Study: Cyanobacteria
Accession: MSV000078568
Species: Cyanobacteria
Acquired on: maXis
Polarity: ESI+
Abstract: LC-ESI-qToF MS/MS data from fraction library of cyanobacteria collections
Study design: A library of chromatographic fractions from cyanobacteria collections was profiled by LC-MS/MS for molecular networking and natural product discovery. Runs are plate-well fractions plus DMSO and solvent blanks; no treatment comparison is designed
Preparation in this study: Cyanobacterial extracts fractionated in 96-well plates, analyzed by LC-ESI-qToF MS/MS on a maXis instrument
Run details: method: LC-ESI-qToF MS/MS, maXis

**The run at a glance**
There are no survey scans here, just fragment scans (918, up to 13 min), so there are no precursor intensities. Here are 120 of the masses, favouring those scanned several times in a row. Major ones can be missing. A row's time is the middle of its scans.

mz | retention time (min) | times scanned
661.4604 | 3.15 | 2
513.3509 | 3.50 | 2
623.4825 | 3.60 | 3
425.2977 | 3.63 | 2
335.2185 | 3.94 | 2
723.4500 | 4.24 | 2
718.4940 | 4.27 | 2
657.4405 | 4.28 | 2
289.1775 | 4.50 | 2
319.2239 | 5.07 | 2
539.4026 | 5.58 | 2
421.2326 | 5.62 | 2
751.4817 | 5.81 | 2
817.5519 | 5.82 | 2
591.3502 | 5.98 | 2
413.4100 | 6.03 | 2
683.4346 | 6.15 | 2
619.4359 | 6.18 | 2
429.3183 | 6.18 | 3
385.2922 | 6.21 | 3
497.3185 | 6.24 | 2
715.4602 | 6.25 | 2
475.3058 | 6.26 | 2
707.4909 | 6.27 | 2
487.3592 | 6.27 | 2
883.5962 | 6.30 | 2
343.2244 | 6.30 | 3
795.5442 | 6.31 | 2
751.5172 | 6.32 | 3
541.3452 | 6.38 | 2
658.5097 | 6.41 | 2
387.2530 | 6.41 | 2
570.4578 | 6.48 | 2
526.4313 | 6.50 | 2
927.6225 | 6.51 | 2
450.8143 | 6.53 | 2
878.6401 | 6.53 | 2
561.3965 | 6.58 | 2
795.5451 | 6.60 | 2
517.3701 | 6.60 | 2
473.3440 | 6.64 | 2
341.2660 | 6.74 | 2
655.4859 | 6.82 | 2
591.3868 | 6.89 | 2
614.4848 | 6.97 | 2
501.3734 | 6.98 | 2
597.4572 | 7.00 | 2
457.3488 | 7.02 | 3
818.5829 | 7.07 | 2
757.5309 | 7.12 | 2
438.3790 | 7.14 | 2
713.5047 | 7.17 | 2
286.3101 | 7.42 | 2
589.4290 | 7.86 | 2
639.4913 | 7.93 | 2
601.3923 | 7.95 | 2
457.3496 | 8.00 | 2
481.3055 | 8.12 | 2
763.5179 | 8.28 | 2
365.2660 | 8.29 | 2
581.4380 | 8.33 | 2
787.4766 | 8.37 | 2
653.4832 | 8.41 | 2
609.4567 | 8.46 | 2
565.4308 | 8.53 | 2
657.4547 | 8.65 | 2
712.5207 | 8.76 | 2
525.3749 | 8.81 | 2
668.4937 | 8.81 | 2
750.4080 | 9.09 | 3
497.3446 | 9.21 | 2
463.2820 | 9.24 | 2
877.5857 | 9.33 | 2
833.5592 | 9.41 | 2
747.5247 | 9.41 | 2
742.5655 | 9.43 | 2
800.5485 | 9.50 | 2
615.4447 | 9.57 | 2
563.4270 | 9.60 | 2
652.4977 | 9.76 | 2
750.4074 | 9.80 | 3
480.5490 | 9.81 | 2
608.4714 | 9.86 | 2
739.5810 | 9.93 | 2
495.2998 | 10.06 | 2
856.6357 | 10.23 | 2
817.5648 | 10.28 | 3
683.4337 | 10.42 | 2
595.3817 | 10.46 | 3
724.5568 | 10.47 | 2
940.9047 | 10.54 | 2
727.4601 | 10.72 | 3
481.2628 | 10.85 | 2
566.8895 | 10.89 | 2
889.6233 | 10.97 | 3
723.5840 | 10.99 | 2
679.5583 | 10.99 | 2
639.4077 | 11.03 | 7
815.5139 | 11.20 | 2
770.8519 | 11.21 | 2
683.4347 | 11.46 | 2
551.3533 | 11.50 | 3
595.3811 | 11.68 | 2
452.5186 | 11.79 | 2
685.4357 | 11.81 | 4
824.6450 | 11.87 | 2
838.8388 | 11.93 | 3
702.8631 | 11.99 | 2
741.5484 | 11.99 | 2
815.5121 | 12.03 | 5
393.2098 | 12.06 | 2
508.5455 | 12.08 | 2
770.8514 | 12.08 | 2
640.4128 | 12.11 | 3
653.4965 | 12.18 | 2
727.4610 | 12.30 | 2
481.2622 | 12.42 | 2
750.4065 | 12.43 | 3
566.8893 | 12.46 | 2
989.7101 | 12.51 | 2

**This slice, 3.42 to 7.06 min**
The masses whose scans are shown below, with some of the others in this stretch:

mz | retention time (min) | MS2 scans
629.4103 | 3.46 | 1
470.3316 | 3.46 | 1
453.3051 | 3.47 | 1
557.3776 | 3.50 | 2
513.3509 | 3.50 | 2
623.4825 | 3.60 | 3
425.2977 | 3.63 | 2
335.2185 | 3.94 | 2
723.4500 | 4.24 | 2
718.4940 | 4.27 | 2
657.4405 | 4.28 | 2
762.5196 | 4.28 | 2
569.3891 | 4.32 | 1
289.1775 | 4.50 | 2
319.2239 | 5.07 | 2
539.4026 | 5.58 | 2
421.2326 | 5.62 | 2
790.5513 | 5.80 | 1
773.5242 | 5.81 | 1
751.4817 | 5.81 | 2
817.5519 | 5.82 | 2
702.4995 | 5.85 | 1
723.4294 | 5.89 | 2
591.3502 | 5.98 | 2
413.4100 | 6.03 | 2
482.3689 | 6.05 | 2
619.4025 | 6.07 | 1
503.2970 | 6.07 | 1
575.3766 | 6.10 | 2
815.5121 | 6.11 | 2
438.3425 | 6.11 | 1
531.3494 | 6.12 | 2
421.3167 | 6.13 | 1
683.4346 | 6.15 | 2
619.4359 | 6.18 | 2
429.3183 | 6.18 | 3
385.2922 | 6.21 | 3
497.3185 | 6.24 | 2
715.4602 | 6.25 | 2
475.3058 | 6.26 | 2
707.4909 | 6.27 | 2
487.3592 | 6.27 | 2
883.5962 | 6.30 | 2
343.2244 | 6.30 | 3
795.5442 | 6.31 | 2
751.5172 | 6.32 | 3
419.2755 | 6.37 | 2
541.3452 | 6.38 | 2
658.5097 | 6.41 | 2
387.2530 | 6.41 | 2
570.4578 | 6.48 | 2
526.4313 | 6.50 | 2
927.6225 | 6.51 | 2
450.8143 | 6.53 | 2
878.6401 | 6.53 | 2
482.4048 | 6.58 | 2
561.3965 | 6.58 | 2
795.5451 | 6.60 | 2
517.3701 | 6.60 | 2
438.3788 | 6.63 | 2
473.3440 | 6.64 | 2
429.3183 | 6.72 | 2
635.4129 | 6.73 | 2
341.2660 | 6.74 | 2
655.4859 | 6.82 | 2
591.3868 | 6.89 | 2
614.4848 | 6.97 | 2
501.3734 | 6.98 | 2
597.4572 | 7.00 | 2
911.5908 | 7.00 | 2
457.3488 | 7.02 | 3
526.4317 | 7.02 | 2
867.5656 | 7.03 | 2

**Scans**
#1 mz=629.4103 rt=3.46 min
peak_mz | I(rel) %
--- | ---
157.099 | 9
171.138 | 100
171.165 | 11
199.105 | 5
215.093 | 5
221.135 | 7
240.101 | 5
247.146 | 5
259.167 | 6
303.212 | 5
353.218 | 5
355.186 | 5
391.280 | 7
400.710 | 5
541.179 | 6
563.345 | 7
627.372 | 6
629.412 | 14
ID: Tentative composition C30H61O13+.
Possible structures for C30H60O13 [M+H]+ (probability):
- CCCCC(CC)C(=O)OCCOCCOCCOCCOCCOCCOCCOCCOCCOCCOCCO, p=15%
- CCCCCCCC(=O)OCCOCCOCCOCCOCCOCCOCCOCCOCCOCCOCCO, p=11%
- not listed, p=74%
Assigned peaks:
- m/z 171.138 C10H19O2+
- m/z 215.093 C10H15O5+
- m/z 247.146 C19H19+
- m/z 259.167 C17H23O2+
- m/z 303.212 C23H27+
- m/z 353.218 C16H33O8+
- m/z 563.345 C28H51O11+
- m/z 629.412 C30H61O13+ (precursor)

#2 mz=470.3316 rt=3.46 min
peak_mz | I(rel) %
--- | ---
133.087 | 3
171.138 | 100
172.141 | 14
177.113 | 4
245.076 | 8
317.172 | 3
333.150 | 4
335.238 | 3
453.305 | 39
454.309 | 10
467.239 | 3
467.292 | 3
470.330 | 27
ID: Ion C22H48NO9+, likely [M+NH4]+ of C22H44O9; structure open.
Possible structures for C22H44O9 [M+NH4]+ (probability):
- CCCCCCCC(=O)OCCOCCOCCOCCOCCOCCOCCO, p=49%
- CCCCC(CC)C(=O)OCCOCCOCCOCCOCCOCCOCCO, p=25%
- not listed, p=26%
Assigned peaks:
- m/z 171.138 C10H19O2+
- m/z 453.305 C22H45O9+
- m/z 470.330 C22H48NO9+ (precursor)

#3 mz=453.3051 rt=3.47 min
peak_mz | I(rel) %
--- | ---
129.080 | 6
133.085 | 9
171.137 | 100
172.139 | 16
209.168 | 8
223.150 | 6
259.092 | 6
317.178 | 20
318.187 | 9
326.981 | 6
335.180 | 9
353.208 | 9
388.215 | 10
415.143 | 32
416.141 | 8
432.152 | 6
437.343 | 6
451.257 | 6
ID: Elutes with scan 2, and together they fit one molecule, C22H44O9, as [M+NH4]+ there and [M+H]+ here. So this ion is probably C22H45O9+.
Assigned peaks:
- m/z 133.085 C6H13O3+
- m/z 171.137 C10H19O2+
- m/z 223.150 C17H19+

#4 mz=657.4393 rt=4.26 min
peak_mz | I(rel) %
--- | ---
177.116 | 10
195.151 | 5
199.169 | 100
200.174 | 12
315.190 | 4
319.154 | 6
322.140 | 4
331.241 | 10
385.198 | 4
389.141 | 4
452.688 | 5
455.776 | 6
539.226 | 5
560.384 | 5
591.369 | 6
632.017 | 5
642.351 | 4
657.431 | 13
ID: [M+H]+ of C32H64O13; best candidate, uncertain: CCCCCCCCCC(=O)OCCOCCOCCOCCOCCOCCOCCOCCOCCOCCOCCO. This scan alone may not settle the call.
Possible structures for C32H64O13 [M+H]+ (probability):
- CCCCCCCCCC(=O)OCCOCCOCCOCCOCCOCCOCCOCCOCCOCCOCCO, p=64%
- not listed, p=36%
Assigned peaks:
- m/z 199.169 C12H23O2+
- m/z 319.154 C18H23O5+
- m/z 331.241 C25H31+
- m/z 591.369 C30H55O11+

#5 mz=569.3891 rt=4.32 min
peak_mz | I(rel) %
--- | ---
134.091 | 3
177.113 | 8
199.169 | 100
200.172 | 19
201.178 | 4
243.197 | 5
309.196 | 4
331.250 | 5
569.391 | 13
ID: Tentative composition C28H57O11+.
Possible structures for C28H56O11 [M+H]+ (probability):
- CCCCCCCCCC(=O)OCCOCCOCCOCCOCCOCCOCCOCCOCCO, p=29%
- not listed, p=71%
Assigned peaks:
- m/z 177.113 C8H17O4+
- m/z 199.169 C12H23O2+
- m/z 243.197 C14H27O3+
- m/z 331.250 C18H35O5+
- m/z 569.391 C28H57O11+ (precursor)

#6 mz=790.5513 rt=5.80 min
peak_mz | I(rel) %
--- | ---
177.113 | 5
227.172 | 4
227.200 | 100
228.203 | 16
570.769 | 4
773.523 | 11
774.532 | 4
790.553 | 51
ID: [M+NH4]+ of C38H76O15; a weak lead is CCCCCCCCCCCC(=O)OCCOCCOCCOCCOCCOCCOCCOCCOCCOCCOCCOCCOCCO or something close to it.
Assigned peaks:
- m/z 177.113 C8H17O4+
- m/z 227.200 C14H27O2+
- m/z 773.523 C38H77O15+
- m/z 790.553 C38H80NO15+ (precursor)

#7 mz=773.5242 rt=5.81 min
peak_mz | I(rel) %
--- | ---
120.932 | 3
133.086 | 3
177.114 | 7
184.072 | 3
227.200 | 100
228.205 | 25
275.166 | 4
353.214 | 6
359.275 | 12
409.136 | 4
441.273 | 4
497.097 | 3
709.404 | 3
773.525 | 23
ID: Appears at about the same time as scan 6, and the two masses fit one molecule, C38H76O15, as [M+NH4]+ there and [M+H]+ here. [M+H]+ of C38H76O15; a weak lead is CCCCCCCCCCCC(=O)OCCOCCOCCOCCOCCOCCOCCOCCOCCOCCOCCOCCOCCO or something close to it. This scan alone may not settle the call.
Assigned peaks:
- m/z 177.114 C8H17O4+
- m/z 227.200 C14H27O2+
- m/z 441.273 C20H41O10+
- m/z 773.525 C38H77O15+ (precursor)

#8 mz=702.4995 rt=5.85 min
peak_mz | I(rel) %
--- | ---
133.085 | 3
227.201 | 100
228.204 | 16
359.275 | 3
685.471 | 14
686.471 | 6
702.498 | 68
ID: Likely CCCCCCCCCCCC(=O)OCCOCCOCCOCCOCCOCCOCCOCCOCCOCCOCCO or a close isomer (C34H68O13, [M+NH4]+).
Assigned peaks:
- m/z 227.201 C14H27O2+
- m/z 685.471 C34H69O13+
- m/z 686.471 C33H68NO13+
- m/z 702.498 C34H72NO13+ (precursor)

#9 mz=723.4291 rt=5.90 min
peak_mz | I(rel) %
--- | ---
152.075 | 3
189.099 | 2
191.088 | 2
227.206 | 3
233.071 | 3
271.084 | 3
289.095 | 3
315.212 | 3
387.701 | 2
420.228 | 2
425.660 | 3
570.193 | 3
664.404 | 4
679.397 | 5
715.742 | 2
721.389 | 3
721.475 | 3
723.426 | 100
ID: Comes out with scan 8, and the two masses fit one molecule, C34H68O13, as [M+NH4]+ there and [M+K]+ here. So this ion is probably C34H68KO13+.

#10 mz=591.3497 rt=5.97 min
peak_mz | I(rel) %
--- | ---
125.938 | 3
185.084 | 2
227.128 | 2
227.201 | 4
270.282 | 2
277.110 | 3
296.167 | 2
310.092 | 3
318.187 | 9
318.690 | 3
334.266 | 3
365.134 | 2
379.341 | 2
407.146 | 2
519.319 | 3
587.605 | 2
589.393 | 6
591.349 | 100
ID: Tentative composition C28H56KO10+. This ion alone may not settle the call.

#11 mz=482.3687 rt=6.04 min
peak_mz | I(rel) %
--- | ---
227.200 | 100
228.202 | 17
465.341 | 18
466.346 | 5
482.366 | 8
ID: Likely CCCCCCCCCCCC(=O)OCCOCCOCCOCCOCCOCCO or a close isomer (C24H48O8, [M+NH4]+).
Assigned peaks:
- m/z 227.200 C14H27O2+
- m/z 465.341 C24H49O8+
- m/z 482.366 C24H52NO8+ (precursor)

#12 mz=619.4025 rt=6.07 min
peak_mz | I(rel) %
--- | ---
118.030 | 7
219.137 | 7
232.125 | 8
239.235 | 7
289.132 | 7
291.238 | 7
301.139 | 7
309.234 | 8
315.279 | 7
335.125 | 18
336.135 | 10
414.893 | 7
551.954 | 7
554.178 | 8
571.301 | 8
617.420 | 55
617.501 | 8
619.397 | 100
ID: Tentative composition C30H60NaO11+. This ion alone may not settle the call.

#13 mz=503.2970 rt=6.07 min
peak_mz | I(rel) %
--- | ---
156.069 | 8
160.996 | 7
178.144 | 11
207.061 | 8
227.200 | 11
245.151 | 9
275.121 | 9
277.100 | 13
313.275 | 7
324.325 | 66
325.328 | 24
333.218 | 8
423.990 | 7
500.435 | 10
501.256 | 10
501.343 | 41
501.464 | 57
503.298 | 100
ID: Appears at about the same time as scan 11, and the two masses fit one molecule, C24H48O8, as [M+NH4]+ there and [M+K]+ here. That would make the ion C24H48KO8+.

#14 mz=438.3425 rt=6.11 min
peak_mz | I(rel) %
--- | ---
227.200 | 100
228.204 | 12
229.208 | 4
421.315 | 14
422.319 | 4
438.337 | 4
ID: Likely CCCCCCCCCCCC(=O)OCCOCCOCCOCCOCCO or a close isomer (C22H44O7, [M+NH4]+).
Assigned peaks:
- m/z 227.200 C14H27O2+
- m/z 421.315 C22H45O7+
- m/z 438.337 C22H48NO7+ (precursor)

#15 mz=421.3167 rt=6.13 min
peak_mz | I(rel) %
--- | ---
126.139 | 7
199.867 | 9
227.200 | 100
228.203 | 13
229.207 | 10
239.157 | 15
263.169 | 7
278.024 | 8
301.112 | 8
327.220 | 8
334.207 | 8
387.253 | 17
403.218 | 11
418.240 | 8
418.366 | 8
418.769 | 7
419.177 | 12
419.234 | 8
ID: Elutes with scan 14, and together they fit one molecule, C22H44O7, as [M+NH4]+ there and [M+H]+ here. So this ion is probably C22H45O7+.
Assigned peaks:
- m/z 227.200 C14H27O2+

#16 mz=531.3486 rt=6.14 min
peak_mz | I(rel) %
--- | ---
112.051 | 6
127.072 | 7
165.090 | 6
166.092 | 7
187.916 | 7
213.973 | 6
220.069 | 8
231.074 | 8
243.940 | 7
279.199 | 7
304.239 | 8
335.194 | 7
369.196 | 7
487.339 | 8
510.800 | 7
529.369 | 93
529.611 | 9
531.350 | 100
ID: Tentative composition C26H52NaO9+. This ion alone may not settle the call.

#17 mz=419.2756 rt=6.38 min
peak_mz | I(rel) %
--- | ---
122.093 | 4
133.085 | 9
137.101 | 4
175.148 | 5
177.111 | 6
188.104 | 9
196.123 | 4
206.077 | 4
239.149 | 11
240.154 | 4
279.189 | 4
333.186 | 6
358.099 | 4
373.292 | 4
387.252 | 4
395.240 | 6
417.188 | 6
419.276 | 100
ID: Tentative composition C23H40NaO5+. This ion alone may not settle the call.

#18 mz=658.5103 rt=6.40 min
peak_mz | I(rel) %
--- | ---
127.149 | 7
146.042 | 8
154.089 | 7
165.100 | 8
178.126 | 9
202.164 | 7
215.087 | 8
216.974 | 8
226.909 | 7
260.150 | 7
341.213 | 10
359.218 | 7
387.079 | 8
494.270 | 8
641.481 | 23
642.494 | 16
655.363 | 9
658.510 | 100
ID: Tentative composition C33H72NO11+. This ion alone may not settle the call.

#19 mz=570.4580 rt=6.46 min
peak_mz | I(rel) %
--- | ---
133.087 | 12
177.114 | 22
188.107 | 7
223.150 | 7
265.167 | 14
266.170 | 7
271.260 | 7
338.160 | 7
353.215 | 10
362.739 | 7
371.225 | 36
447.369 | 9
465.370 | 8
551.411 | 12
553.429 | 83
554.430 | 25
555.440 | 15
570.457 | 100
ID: Tentative composition C29H64NO9+. This scan alone may not settle the call.
Assigned peaks:
- m/z 133.087 C6H13O3+
- m/z 188.107 C12H14NO+
- m/z 223.150 C17H19+
- m/z 371.225 C16H35O9+
- m/z 553.429 C29H61O9+
- m/z 570.457 C29H64NO9+ (precursor)

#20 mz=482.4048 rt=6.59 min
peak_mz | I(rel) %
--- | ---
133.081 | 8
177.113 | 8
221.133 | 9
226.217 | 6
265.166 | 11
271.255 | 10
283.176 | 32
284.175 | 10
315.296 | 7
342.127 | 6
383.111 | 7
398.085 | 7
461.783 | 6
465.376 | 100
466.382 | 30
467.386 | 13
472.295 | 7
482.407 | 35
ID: Ion C25H56NO7+, likely [M+NH4]+ of C25H52O7; structure open. This scan alone may not settle the call.
Possible structures for C25H52O7 [M+NH4]+ (probability):
- CCCCCCCCCCCCCOCCOCCOCCOCCOCCOCCO, p=27%
- CC(C)CCCCCCCCCCOCCOCCOCCOCCOCCOCCO, p=12%
- not listed, p=61%
Assigned peaks:
- m/z 226.217 C14H28NO+
- m/z 265.166 C12H25O6+
- m/z 283.176 C12H27O7+
- m/z 465.376 C25H53O7+
- m/z 482.407 C25H56NO7+ (precursor)

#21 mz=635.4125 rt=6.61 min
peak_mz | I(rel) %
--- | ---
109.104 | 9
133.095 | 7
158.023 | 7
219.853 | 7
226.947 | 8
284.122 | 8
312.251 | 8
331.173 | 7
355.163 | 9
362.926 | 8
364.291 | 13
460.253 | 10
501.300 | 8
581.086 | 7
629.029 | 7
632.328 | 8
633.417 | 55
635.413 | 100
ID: Tentative composition C31H64KO10+. This ion alone may not settle the call.

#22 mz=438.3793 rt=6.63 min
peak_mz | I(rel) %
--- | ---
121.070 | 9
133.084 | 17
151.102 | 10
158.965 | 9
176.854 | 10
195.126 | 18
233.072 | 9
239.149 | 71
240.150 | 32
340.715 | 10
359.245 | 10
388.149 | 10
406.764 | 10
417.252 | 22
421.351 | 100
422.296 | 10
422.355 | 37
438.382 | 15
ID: Ion formula C23H52NO6+; adduct and structure open. This scan alone may not settle the call.

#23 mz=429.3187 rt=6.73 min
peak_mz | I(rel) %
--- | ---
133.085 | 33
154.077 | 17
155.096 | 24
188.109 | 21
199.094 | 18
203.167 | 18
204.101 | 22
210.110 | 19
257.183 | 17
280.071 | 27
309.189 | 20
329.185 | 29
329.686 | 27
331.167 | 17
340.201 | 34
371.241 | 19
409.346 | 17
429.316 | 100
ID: Tentative composition C22H46NaO6+. This ion alone may not settle the call. Some main peaks are unassigned, so the spectrum may be mixed.

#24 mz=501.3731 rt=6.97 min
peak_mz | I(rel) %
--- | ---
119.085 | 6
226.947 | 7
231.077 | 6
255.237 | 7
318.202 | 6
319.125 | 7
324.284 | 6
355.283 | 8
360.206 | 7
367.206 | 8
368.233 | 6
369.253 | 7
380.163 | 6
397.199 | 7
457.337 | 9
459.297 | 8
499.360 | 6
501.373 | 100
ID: Tentative composition C26H54NaO7+. This ion alone may not settle the call.

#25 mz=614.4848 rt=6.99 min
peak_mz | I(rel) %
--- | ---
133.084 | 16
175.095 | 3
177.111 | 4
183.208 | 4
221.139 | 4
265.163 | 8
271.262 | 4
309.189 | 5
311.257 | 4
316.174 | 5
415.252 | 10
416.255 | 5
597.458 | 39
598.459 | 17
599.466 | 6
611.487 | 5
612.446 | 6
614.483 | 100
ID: Ion formula C31H68NO10+; adduct and structure open. Class: Organooxygen compounds. This scan alone may not settle the call.
Assigned peaks:
- m/z 133.084 C6H13O3+
- m/z 175.095 C8H15O4+
- m/z 177.111 C8H17O4+
- m/z 221.139 C10H21O5+
- m/z 265.163 C12H25O6+
- m/z 271.262 C17H35O2+
- m/z 309.189 C14H29O7+
- m/z 311.257 C19H35O3+
- m/z 316.174 C15H26NO6+
- m/z 415.252 C18H39O10+
- m/z 597.458 C31H65O10+
- m/z 598.459 C30H64NO10+
- m/z 614.483 C31H68NO10+ (precursor)

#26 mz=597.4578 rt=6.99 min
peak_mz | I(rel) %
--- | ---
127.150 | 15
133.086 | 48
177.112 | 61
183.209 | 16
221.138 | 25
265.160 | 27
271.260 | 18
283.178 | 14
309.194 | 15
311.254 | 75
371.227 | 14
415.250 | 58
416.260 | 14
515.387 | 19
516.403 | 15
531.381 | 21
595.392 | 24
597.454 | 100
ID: Tentative composition C31H65O10+.

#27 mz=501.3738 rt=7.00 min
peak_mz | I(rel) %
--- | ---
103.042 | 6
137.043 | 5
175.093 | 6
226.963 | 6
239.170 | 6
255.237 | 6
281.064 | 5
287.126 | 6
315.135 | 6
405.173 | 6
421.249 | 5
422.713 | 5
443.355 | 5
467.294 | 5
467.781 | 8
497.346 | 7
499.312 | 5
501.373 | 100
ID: Tentative composition C26H54NaO7+. This ion alone may not settle the call.

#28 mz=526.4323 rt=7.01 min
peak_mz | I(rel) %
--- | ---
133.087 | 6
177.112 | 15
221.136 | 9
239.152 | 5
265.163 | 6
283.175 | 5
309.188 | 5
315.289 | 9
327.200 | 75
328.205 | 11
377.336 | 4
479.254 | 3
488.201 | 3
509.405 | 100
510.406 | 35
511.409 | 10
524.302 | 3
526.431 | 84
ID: Ion C27H60NO8+, likely [M+NH4]+ of C27H56O8; structure open. Class: Organooxygen compounds.
Possible structures for C27H56O8 [M+NH4]+ (probability):
- CC(C)CCCCCCCCCCOCCOCCOCCOCCOCCOCCOCCO, p=16%
- CCCCCCCCCCCCCOCCOCCOCCOCCOCCOCCOCCO, p=13%
- not listed, p=71%
Assigned peaks:
- m/z 265.163 C12H25O6+
- m/z 283.175 C12H27O7+
- m/z 327.200 C14H31O8+
- m/z 509.405 C27H57O8+
- m/z 526.431 C27H60NO8+ (precursor)

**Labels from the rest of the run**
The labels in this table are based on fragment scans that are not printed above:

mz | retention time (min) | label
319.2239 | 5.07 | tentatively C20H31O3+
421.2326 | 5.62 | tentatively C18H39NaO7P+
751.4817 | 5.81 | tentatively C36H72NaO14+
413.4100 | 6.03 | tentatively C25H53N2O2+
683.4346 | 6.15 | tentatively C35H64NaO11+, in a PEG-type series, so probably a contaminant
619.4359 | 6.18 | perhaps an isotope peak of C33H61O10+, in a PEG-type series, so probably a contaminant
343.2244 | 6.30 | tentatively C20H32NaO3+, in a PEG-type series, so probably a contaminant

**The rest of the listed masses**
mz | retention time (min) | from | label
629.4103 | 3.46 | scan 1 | tentatively C30H61O13+
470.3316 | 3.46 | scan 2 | probably C22H44O9 [M+NH4]+
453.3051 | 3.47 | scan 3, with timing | probably [M+H]+ of the molecule that gives 470.3316 (C22H44O9)
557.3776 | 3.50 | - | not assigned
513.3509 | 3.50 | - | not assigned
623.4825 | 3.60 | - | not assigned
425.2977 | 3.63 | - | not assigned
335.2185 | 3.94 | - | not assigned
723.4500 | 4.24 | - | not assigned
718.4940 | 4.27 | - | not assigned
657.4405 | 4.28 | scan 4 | tentatively CCCCCCCCCC(=O)OCCOCCOCCOCCOCCOCCOCCOCCOCCOCCOCCO, C32H64O13 [M+H]+, usually a lab contaminant
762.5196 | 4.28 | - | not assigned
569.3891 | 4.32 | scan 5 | tentatively C28H57O11+
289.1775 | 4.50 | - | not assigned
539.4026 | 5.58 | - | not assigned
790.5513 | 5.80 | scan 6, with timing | probably [M+NH4]+ of the molecule that gives 773.5242 (C38H76O15), usually a lab contaminant
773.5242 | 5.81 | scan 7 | tentatively CCCCCCCCCCCC(=O)OCCOCCOCCOCCOCCOCCOCCOCCOCCOCCOCCOCCOCCO or an isomer, C38H76O15 [M+H]+, usually a lab contaminant
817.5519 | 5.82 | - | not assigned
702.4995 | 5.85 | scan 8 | likely CCCCCCCCCCCC(=O)OCCOCCOCCOCCOCCOCCOCCOCCOCCOCCOCCO or an isomer, C34H68O13 [M+NH4]+, usually a lab contaminant
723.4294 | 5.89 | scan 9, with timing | probably [M+K]+ of the molecule that gives 702.4995 (C34H68O13), usually a lab contaminant
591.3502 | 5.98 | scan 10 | tentatively C28H56KO10+, in a PEG-type series, so probably a contaminant
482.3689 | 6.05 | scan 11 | likely CCCCCCCCCCCC(=O)OCCOCCOCCOCCOCCOCCO or an isomer, C24H48O8 [M+NH4]+, usually a lab contaminant
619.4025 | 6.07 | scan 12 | tentatively C30H60NaO11+
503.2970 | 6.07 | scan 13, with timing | probably [M+K]+ of the molecule that gives 482.3689 (likely CCCCCCCCCCCC(=O)OCCOCCOCCOCCOCCOCCO or an isomer), usually a lab contaminant
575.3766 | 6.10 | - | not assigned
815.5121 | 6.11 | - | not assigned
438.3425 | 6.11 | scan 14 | likely CCCCCCCCCCCC(=O)OCCOCCOCCOCCOCCO or an isomer, C22H44O7 [M+NH4]+, usually a lab contaminant
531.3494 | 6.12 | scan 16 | tentatively C26H52NaO9+
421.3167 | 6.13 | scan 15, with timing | probably [M+H]+ of the molecule that gives 438.3425 (likely CCCCCCCCCCCC(=O)OCCOCCOCCOCCOCCO or an isomer), usually a lab contaminant
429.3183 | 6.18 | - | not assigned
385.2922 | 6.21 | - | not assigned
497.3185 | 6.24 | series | probably an ethoxylated polymer, one of a series 44.026 Da apart in neutral mass
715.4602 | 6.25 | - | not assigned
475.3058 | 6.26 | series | probably an ethoxylated polymer, one of a series 44.026 Da apart in neutral mass
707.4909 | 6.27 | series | probably an ethoxylated polymer, one of a series 44.026 Da apart in neutral mass
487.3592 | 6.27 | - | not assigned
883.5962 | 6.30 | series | probably an ethoxylated polymer, one of a series 44.026 Da apart in neutral mass
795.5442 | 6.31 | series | probably an ethoxylated polymer, one of a series 44.026 Da apart in neutral mass
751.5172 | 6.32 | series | probably an ethoxylated polymer, one of a series 44.026 Da apart in neutral mass
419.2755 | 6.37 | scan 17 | tentatively C23H40NaO5+
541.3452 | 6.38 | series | probably an ethoxylated polymer, one of a series 44.026 Da apart in neutral mass
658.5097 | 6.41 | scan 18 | tentatively C33H72NO11+, in a PEG-type series, so probably a contaminant
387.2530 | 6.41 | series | probably an ethoxylated polymer, one of a series 44.026 Da apart in neutral mass
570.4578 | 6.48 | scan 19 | tentatively C29H64NO9+, in a PEG-type series, so probably a contaminant
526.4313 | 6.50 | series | probably an ethoxylated polymer, one of a series 44.026 Da apart in neutral mass
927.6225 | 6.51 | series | probably an ethoxylated polymer, one of a series 44.026 Da apart in neutral mass
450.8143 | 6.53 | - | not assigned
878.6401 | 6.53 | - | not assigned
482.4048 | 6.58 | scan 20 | probably C25H52O7 [M+NH4]+, in a PEG-type series, so probably a contaminant
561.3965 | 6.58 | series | probably an ethoxylated polymer, one of a series 44.026 Da apart in neutral mass
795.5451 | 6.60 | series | probably an ethoxylated polymer, one of a series 44.026 Da apart in neutral mass
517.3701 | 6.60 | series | probably an ethoxylated polymer, one of a series 44.026 Da apart in neutral mass
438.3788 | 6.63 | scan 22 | probably C23H52NO6+, in a PEG-type series, so probably a contaminant
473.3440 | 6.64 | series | probably an ethoxylated polymer, one of a series 44.026 Da apart in neutral mass
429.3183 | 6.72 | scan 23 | tentatively C22H46NaO6+ (the spectrum may be mixed), in a PEG-type series, so probably a contaminant
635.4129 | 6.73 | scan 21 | tentatively C31H64KO10+, in a PEG-type series, so probably a contaminant
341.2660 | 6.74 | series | probably an ethoxylated polymer, one of a series 44.026 Da apart in neutral mass
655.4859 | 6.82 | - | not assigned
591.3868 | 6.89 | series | probably an ethoxylated polymer, one of a series 44.026 Da apart in neutral mass
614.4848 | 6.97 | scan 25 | probably C31H68NO10+
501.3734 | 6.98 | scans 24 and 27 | tentatively C26H54NaO7+
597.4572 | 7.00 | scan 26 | tentatively C31H65O10+
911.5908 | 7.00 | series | probably an ethoxylated polymer, one of a series 44.026 Da apart in neutral mass
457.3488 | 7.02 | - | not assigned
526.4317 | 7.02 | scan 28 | probably C27H56O8 [M+NH4]+
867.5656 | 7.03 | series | probably an ethoxylated polymer, one of a series 44.026 Da apart in neutral mass

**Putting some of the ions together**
- At 3.46 min, 2 masses probably come from one molecule, C22H44O9: 470.3316 [M+NH4]+ and 453.3051 [M+H]+.
- At 5.81 min, 2 masses probably come from one molecule, tentatively CCCCCCCCCCCC(=O)OCCOCCOCCOCCOCCOCCOCCOCCOCCOCCOCCOCCOCCO or an isomer (C38H76O15), usually a lab contaminant: 773.5242 [M+H]+ and 790.5513 [M+NH4]+.
- At 5.85 min, 2 masses probably come from one molecule, likely CCCCCCCCCCCC(=O)OCCOCCOCCOCCOCCOCCOCCOCCOCCOCCOCCO or an isomer (C34H68O13), usually a lab contaminant: 702.4995 [M+NH4]+ and 723.4294 [M+K]+.
- At 6.05 min, 2 masses probably come from one molecule, likely CCCCCCCCCCCC(=O)OCCOCCOCCOCCOCCOCCO or an isomer (C24H48O8), usually a lab contaminant: 482.3689 [M+NH4]+ and 503.2970 [M+K]+.
- At 6.11 min, 2 masses probably come from one molecule, likely CCCCCCCCCCCC(=O)OCCOCCOCCOCCOCCO or an isomer (C22H44O7), usually a lab contaminant: 438.3425 [M+NH4]+ and 421.3167 [M+H]+.